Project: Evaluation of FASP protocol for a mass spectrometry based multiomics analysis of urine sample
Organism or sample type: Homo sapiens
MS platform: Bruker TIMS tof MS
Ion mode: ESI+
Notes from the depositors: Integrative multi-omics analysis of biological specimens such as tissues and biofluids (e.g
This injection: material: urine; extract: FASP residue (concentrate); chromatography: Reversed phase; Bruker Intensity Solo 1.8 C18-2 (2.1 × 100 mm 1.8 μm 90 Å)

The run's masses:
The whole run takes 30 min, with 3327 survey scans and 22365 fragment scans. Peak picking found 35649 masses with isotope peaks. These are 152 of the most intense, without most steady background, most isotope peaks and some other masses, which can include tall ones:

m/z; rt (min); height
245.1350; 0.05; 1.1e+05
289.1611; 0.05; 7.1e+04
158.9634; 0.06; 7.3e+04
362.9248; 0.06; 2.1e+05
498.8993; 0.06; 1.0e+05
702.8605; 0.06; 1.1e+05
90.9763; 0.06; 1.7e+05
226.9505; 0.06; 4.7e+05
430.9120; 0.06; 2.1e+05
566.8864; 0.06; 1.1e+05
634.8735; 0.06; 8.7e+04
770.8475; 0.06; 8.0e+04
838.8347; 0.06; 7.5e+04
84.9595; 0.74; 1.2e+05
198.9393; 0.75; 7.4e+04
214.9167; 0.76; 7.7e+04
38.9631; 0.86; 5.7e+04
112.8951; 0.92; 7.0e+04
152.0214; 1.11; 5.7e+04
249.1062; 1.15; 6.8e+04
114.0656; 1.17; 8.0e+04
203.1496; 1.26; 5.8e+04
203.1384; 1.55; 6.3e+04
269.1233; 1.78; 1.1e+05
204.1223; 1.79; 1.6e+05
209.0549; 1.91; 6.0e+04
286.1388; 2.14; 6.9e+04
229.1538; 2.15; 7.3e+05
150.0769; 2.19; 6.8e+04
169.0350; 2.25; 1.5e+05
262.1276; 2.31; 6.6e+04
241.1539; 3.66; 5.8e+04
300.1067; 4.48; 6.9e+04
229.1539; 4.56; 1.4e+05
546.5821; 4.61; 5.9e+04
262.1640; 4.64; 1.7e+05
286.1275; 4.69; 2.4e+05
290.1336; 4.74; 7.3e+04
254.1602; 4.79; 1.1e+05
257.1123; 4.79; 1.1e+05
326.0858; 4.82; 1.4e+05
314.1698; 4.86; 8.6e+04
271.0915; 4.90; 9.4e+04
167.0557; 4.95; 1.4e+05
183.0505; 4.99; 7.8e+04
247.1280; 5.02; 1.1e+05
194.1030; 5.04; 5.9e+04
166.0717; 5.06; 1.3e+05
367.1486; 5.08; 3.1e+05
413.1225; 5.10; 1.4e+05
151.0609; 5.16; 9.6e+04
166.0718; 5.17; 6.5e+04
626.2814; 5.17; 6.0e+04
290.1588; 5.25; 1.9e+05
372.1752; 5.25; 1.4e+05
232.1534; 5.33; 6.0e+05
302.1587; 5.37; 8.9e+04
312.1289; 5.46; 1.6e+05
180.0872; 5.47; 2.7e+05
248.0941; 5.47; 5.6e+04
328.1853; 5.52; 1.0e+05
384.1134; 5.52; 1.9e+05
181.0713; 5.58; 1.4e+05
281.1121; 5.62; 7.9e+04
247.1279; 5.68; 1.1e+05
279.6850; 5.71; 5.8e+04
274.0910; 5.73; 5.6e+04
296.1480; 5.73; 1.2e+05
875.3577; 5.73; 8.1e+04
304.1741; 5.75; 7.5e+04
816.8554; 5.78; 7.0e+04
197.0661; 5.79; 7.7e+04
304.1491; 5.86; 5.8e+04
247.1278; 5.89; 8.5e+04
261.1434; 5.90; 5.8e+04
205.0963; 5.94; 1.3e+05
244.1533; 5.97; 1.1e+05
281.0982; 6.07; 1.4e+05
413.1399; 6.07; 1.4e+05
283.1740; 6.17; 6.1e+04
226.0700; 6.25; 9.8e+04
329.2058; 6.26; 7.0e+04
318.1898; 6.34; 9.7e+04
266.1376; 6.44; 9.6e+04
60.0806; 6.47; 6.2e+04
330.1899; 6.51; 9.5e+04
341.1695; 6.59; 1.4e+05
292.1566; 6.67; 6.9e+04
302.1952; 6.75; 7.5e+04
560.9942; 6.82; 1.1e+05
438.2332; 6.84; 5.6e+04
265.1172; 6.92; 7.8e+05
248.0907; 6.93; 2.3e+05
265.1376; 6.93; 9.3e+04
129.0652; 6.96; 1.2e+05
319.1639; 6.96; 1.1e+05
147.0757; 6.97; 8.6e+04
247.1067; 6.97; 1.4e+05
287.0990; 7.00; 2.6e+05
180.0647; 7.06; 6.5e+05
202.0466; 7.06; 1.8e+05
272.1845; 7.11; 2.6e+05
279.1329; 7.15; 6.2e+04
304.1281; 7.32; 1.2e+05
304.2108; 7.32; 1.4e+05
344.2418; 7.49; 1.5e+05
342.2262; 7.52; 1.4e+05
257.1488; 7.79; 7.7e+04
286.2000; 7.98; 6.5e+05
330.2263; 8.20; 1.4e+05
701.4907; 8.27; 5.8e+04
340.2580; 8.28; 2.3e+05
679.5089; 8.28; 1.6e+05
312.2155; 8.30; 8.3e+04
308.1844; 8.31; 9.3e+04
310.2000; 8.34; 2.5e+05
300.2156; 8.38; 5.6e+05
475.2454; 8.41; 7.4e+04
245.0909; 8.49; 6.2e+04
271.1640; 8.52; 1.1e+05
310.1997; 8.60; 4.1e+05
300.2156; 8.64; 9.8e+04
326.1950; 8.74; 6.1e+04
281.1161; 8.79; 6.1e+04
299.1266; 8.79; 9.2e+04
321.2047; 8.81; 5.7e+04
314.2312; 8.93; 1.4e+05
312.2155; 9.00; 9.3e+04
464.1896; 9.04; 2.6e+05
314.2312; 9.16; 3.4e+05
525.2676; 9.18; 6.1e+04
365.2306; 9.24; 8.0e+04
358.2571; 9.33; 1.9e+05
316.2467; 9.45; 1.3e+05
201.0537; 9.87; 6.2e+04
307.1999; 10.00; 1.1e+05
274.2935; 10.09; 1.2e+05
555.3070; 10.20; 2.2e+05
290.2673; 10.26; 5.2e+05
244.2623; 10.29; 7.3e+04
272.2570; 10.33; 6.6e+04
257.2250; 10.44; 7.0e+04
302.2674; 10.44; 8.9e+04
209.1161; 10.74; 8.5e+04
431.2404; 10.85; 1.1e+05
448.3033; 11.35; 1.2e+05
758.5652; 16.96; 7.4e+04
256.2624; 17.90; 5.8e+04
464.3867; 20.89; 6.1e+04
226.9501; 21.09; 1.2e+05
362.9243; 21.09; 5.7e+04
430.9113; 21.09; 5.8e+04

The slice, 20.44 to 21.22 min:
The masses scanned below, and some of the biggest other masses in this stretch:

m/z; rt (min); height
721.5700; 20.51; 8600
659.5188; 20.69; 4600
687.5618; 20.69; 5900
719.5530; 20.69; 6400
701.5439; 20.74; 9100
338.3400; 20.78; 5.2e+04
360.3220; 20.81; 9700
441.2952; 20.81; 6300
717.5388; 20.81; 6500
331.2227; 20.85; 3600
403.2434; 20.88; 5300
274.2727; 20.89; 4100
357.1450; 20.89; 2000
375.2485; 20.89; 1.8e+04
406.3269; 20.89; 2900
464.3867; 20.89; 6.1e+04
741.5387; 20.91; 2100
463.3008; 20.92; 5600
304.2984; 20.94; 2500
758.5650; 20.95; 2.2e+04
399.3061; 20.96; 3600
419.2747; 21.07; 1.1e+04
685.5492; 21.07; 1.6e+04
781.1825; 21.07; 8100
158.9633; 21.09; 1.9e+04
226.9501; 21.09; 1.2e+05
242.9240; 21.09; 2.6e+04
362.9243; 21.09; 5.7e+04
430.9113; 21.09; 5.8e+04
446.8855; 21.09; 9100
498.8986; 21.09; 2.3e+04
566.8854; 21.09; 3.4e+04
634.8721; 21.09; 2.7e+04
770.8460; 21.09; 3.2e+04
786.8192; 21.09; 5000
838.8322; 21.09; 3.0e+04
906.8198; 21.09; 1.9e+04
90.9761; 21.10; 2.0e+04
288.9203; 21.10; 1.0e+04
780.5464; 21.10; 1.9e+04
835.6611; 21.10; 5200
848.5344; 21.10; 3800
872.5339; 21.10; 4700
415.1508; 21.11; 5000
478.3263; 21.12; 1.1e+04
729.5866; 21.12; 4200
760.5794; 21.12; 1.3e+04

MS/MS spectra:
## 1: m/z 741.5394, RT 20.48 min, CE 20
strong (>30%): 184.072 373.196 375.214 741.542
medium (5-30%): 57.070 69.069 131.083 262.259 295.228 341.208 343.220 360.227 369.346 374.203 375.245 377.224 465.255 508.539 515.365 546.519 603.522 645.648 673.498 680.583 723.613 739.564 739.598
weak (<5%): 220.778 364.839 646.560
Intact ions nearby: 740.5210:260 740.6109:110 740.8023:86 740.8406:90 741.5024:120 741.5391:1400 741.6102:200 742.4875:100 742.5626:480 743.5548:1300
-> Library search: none. Formula: undetermined. Small ions: 69.069 C5H9+, 57.070 C4H9+.

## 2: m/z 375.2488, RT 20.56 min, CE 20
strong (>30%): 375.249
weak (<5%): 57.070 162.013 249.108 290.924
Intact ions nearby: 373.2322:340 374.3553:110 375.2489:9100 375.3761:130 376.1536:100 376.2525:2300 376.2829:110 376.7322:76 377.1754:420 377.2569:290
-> Tentative composition C21H36NaO4+.
Fragment ions:
375.249: C21H36NaO4+ precursor
249.108: C12H18NaO4+
57.070: C4H9+

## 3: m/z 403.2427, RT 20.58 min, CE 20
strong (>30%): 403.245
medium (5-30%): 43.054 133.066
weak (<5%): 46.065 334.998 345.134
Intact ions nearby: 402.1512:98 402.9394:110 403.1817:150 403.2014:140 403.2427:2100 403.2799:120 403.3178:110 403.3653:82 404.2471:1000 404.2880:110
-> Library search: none. Formula: undetermined. Small ions: 46.065 C2H8N+, 43.054 C3H7+.

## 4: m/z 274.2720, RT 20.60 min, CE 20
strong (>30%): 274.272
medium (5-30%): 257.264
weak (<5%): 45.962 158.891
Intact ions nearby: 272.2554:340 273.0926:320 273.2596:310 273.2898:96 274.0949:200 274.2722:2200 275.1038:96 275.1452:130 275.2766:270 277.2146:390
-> Ion formula C16H36NO2+; adduct and structure open. This scan alone may not settle the call.

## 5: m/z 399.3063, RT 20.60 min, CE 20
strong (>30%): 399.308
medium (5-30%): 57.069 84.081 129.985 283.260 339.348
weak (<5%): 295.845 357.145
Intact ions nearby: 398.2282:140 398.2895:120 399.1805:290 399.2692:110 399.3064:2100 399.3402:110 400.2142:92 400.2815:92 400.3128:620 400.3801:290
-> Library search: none. Formula: undetermined. Small ions: 84.081 C5H10N+, 57.069 C4H9+.

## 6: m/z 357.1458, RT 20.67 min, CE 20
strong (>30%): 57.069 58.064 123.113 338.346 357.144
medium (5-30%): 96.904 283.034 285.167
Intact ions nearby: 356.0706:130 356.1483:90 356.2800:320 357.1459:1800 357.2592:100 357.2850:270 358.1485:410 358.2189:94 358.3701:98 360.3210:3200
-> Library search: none. Formula: undetermined. Small ions: 58.064 C3H8N+, 57.069 C4H9+.

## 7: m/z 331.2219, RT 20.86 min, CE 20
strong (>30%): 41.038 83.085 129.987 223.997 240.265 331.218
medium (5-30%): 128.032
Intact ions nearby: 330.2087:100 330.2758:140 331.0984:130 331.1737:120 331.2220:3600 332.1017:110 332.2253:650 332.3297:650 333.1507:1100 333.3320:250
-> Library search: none. Formula: undetermined. Small ions: 83.085 C6H11+, 41.038 C3H5+.

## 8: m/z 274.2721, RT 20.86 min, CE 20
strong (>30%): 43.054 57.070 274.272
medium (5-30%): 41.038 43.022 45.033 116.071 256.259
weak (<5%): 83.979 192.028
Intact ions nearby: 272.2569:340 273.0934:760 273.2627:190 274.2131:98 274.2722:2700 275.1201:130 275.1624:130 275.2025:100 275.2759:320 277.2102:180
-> Ion formula C16H36NO2+; adduct and structure open. This scan alone may not settle the call.
Fragment ions:
274.272: C16H36NO2+ precursor
57.070: C4H9+
45.033: C2H5O+
43.054: C3H7+
41.038: C3H5+

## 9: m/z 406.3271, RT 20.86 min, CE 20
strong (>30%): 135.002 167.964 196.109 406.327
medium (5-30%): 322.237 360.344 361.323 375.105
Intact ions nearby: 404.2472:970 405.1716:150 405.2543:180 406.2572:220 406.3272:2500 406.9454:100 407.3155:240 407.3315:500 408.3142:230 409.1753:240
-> Tentative composition C23H45NNaO3+. Another ion of the same compound would help confirm this.

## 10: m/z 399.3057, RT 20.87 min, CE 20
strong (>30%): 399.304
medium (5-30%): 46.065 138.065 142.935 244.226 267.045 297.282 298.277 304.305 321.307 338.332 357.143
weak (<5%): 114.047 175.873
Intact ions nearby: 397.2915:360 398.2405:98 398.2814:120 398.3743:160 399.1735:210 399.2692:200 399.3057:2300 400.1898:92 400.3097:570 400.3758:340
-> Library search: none. Formula: undetermined. Small ions: 138.065 C6H8N3O+, 46.065 C2H8N+.

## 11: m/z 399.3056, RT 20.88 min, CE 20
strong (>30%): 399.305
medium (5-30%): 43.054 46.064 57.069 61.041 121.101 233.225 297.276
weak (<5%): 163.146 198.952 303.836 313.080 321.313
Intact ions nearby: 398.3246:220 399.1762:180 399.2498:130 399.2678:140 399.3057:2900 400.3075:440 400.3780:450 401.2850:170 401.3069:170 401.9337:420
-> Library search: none. Formula: undetermined. Small ions: 121.101 C9H13+, 57.069 C4H9+, 46.064 C2H8N+, 43.054 C3H7+.

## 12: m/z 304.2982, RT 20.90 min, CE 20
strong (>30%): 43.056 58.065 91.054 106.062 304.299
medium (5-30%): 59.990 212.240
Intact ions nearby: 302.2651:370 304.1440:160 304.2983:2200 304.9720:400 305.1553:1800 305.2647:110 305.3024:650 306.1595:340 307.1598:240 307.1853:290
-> Ion formula C21H38N+; adduct and structure open. This scan alone may not settle the call.
Fragment ions:
304.299: C21H38N+ precursor
91.054: C7H7+
58.065: C3H8N+

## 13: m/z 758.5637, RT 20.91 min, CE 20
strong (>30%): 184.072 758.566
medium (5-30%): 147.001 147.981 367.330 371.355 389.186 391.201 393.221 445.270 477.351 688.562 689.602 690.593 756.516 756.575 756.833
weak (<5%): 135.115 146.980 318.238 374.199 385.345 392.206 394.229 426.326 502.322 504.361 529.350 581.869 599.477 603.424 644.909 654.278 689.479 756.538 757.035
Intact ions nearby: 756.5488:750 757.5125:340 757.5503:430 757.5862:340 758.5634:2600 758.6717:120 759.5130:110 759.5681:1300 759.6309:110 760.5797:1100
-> Ion C42H81NO8P+, likely [M+H]+ of C42H80NO8P; structure open. Likely class: Glycerophospholipids. This scan alone may not settle the call.
Fragment ions:
758.566: C42H81NO8P+ precursor
688.562: C39H79NO6P+
445.270: C23H42O6P+
391.201: C22H32O4P+
389.186: C22H30O4P+
184.072: C5H15NO4P+

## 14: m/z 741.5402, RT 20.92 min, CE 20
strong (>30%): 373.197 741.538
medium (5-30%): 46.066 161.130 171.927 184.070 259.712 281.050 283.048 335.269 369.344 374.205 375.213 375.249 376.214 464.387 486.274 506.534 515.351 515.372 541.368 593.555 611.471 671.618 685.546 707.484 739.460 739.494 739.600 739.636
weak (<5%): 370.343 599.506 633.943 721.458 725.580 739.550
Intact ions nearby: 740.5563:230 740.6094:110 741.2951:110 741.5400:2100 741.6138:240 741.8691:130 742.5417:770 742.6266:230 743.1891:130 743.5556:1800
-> Tentative composition C42H78O8P+. Another ion of the same compound would help confirm this.
Fragment ions:
741.538: C42H78O8P+ precursor
376.214: C22H33O3P+•
375.213: C15H36O8P+
373.197: C15H34O8P+
335.269: C18H40O3P+

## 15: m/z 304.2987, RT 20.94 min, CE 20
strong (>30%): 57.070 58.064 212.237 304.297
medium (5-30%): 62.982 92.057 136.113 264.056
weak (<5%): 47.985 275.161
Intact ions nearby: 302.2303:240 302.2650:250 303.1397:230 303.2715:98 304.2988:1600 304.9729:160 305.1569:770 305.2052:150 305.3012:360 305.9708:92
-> Ion formula C21H38N+; adduct and structure open.
Fragment ions:
304.297: C21H38N+ precursor
212.237: C14H30N+
58.064: C3H8N+
57.070: C4H9+

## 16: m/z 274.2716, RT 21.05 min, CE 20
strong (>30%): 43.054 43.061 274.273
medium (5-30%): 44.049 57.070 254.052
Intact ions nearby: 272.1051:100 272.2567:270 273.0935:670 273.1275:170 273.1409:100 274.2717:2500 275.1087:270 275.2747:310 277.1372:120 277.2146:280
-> Ion formula C16H36NO2+; adduct and structure open. This scan alone may not settle the call.
Fragment ions:
274.273: C16H36NO2+ precursor
57.070: C4H9+
44.049: C2H6N+
43.054: C3H7+
Possible structures (probability):
0.31 Lauryldiethanolamine, CCCCCCCCCCCCN(CCO)CCO as [M+H]+
0.10 Palmitic acid, CCCCCCCCCCCCCCCC(=O)O as [M+NH4]+
0.59 something else

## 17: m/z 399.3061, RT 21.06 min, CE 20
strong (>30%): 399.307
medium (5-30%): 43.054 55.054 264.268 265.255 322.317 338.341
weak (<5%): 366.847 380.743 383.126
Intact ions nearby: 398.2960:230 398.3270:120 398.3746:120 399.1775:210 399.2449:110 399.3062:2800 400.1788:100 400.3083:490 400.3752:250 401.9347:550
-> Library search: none. Formula: undetermined. Small ions: 55.054 C4H7+, 43.054 C3H7+.

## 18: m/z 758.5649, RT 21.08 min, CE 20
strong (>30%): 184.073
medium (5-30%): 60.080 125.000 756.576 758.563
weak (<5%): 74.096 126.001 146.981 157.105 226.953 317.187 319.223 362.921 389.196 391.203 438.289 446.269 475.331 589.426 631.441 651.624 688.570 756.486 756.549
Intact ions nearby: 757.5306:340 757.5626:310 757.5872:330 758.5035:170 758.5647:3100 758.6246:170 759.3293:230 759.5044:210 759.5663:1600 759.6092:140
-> Likely the lipid PC 34:2 (C42H80NO8P, [M+H]+).
Fragment ions:
758.563: C42H81NO8P+ precursor
184.073: C5H15NO4P+
125.000: C2H6O4P+
60.080: C3H10N+

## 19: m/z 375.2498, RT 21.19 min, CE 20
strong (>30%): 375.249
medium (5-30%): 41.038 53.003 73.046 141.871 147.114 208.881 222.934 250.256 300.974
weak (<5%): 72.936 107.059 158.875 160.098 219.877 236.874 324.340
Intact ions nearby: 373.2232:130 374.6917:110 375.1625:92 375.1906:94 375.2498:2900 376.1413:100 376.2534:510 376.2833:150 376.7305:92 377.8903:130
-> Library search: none. Formula: undetermined. Small ions: 107.059 C6H7N2+, 41.038 C3H5+.

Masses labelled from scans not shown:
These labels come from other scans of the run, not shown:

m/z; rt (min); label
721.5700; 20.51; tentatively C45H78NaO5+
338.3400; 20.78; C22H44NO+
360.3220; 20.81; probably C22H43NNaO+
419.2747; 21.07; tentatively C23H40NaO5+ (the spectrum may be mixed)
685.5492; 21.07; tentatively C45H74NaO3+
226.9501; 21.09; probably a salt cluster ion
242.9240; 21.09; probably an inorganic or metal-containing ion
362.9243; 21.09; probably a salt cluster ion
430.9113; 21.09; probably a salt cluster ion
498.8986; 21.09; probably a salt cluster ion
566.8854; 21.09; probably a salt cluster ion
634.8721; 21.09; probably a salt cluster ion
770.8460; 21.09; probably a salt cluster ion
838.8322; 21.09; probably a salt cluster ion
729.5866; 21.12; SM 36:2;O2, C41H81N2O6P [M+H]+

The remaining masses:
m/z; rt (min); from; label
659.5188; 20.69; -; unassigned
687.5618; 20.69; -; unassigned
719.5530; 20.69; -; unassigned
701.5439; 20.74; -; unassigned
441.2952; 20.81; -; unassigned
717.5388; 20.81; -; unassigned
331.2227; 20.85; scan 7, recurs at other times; unassigned (perhaps background, or a peak's tail)
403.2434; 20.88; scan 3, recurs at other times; unassigned (perhaps background, or a peak's tail)
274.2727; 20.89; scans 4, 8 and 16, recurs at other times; probably C16H36NO2+ (perhaps background, or a peak's tail)
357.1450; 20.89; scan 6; unassigned
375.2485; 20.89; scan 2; tentatively C21H36NaO4+
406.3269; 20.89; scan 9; tentatively C23H45NNaO3+
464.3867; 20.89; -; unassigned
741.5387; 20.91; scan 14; tentatively C42H78O8P+
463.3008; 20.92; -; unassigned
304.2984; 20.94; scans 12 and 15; probably C21H38N+
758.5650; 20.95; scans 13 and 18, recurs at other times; likely PC 34:2, C42H80NO8P [M+H]+ (perhaps background, or a peak's tail)
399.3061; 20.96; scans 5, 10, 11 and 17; unassigned
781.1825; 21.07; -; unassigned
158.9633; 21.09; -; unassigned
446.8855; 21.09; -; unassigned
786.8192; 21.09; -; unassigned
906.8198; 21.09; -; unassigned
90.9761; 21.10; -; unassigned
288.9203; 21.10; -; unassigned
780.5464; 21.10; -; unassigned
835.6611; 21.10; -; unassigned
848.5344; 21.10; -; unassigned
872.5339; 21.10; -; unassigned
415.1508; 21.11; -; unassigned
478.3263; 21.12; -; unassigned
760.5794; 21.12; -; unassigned